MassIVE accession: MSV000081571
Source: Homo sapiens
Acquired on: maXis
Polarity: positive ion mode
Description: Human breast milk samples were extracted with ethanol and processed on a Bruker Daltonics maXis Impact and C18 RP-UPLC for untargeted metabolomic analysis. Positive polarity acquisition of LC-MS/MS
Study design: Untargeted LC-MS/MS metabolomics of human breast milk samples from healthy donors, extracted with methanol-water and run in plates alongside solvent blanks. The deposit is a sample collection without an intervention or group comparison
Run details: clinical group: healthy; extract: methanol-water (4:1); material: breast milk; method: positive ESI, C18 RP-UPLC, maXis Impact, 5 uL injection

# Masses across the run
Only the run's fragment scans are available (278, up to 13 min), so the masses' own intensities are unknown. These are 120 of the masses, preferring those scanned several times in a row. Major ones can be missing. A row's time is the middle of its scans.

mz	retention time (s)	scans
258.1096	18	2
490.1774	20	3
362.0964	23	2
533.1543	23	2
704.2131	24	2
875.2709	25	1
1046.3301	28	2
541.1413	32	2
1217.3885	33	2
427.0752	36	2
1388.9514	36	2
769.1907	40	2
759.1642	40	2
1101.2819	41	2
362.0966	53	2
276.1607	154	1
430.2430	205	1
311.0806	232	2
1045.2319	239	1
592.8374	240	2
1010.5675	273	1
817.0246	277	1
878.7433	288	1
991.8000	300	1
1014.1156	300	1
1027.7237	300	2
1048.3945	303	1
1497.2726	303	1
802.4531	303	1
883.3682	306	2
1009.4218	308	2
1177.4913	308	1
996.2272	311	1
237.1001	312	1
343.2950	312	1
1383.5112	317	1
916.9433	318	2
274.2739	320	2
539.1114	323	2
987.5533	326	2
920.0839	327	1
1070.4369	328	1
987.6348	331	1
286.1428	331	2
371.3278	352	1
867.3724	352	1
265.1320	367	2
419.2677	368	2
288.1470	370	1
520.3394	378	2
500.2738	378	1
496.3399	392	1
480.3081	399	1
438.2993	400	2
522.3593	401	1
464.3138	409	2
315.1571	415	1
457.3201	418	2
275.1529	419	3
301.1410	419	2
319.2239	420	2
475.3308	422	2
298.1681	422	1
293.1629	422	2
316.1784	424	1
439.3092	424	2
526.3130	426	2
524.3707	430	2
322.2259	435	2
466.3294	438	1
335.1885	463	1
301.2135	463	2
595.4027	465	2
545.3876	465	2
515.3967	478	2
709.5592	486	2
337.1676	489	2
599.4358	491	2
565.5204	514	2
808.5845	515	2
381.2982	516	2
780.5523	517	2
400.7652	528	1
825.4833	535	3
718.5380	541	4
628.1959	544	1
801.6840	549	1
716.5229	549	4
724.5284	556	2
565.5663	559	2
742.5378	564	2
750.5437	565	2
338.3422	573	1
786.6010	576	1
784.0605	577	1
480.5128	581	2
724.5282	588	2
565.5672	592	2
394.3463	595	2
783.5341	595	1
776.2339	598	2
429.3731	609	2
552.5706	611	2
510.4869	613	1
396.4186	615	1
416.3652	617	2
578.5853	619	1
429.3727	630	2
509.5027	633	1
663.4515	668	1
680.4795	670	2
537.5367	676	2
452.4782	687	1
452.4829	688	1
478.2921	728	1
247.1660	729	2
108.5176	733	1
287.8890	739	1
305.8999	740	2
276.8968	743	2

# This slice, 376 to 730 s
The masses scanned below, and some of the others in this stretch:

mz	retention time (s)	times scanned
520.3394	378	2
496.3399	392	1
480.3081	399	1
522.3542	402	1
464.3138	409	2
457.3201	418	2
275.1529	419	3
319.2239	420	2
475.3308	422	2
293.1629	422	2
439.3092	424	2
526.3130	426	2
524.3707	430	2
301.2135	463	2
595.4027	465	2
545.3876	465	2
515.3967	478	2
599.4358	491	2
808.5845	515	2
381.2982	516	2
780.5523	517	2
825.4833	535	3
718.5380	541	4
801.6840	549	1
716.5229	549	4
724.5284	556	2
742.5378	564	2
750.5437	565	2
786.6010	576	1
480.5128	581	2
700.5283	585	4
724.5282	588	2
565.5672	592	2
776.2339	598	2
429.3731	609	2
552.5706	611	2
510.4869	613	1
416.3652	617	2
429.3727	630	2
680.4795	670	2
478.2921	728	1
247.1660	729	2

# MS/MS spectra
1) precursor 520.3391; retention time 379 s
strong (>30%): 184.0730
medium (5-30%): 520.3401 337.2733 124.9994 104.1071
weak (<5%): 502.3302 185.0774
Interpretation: Level 3: LPC 18:2 | C26H50NO7P | [M+H]+.

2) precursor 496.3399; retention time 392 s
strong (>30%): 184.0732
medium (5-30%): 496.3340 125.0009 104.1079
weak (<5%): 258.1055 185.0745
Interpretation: lysophosphatidylcholine; LPC 16:0; C24H50NO7P; [M+H]+.

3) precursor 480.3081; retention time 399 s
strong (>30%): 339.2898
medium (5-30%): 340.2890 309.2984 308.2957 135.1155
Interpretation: Fragments are those of a lysophosphatidylethanolamine. Mass fits LPE 18:1, C23H46NO7P, as [M+H]+.

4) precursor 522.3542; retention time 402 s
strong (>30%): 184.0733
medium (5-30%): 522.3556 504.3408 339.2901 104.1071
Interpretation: Lipid: LPC 18:1 (C26H52NO7P, [M+H]+).

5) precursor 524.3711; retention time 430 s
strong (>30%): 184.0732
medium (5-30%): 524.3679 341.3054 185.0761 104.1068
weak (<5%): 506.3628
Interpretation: Lipid: LPC 18:0 (C26H54NO7P, [M+H]+).

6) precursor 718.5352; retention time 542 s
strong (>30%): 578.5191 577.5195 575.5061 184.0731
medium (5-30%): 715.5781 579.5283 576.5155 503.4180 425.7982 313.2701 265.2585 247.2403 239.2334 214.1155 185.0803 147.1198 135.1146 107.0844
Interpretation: The ion is C39H77NO8P+. Likely class: Glycerophospholipids.

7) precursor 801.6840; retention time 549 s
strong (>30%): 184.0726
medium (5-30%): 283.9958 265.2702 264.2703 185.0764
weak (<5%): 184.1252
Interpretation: Fragments are those of a sphingomyelin. Mass fits SM 41:1;O2, C46H93N2O6P, as [M+H]+.

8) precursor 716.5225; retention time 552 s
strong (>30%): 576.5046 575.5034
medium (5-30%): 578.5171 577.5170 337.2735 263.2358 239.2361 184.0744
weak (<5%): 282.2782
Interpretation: The ion is C39H75NO8P+. Likely class: Glycerophospholipids.

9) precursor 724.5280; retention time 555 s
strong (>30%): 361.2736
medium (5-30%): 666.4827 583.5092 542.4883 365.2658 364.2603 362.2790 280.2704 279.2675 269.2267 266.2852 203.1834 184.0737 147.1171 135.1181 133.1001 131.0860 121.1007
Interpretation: The ion is C41H75NO7P+.

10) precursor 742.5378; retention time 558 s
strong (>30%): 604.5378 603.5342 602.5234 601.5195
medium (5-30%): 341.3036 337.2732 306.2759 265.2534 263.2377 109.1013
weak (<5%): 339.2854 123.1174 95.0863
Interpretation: Lipid: PE 36:3 (C41H76NO8P, [M+H]+).

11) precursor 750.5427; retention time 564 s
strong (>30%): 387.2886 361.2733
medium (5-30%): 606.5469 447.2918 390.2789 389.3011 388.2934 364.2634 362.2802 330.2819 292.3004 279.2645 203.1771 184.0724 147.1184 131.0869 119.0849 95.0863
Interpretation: The ion is C43H77NO7P+.

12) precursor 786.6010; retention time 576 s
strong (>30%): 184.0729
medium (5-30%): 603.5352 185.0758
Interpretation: Lipid: PC 36:2 (C44H84NO8P, [M+H]+).

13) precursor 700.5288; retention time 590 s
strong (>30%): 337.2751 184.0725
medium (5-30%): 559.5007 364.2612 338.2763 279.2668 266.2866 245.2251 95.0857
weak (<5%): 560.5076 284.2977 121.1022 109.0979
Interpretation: C39H75NO7P+; most likely C39H74NO7P as [M+H]+. No structure assigned.

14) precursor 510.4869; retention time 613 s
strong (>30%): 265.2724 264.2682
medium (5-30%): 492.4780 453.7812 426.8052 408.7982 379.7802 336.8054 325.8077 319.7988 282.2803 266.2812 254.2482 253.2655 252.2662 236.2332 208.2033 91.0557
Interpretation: ceramide; Cer 18:1;O2/14:0; C32H63NO3; [M+H]+.

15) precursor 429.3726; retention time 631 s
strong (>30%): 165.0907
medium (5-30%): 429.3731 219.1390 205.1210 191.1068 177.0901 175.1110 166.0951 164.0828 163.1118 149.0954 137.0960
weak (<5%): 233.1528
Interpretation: C29H49O2+; most likely C29H48O2 as [M+H]+. No structure assigned.

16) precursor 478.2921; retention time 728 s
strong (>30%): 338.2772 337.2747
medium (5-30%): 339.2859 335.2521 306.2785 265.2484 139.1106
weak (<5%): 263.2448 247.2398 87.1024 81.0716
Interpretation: Level 3: LPE 18:2 | C23H44NO7P | [M+H]+.

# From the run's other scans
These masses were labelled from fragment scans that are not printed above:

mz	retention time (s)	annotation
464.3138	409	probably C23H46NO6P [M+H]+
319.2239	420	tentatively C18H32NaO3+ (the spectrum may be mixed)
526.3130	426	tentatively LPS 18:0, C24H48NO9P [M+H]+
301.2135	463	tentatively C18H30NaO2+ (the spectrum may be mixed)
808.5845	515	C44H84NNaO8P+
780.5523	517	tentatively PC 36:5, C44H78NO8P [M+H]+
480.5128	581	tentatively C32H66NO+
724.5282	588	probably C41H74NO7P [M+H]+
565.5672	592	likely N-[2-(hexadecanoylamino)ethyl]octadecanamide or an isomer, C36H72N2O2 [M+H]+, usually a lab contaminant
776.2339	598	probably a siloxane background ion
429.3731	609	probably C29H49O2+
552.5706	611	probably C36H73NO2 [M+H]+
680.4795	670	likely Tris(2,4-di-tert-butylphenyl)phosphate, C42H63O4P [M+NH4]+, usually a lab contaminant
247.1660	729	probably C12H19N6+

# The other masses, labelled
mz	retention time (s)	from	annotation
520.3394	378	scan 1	LPC 18:2, C26H50NO7P [M+H]+
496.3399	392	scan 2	LPC 16:0, C24H50NO7P [M+H]+
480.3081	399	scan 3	LPE 18:1, C23H46NO7P [M+H]+
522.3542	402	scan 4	LPC 18:1, C26H52NO7P [M+H]+
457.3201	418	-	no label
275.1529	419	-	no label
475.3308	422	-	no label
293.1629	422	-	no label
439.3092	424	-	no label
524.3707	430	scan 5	LPC 18:0, C26H54NO7P [M+H]+
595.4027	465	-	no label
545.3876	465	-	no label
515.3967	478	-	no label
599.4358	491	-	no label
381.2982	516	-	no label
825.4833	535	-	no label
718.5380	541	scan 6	C39H77NO8P+
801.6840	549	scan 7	SM 41:1;O2, C46H93N2O6P [M+H]+
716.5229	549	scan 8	C39H75NO8P+
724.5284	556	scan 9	C41H75NO7P+
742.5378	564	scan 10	PE 36:3, C41H76NO8P [M+H]+
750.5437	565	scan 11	C43H77NO7P+
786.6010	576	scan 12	PC 36:2, C44H84NO8P [M+H]+
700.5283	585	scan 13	probably C39H74NO7P [M+H]+
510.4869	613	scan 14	Cer 18:1;O2/14:0, C32H63NO3 [M+H]+
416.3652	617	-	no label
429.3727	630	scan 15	probably C29H48O2 [M+H]+
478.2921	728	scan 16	LPE 18:2, C23H44NO7P [M+H]+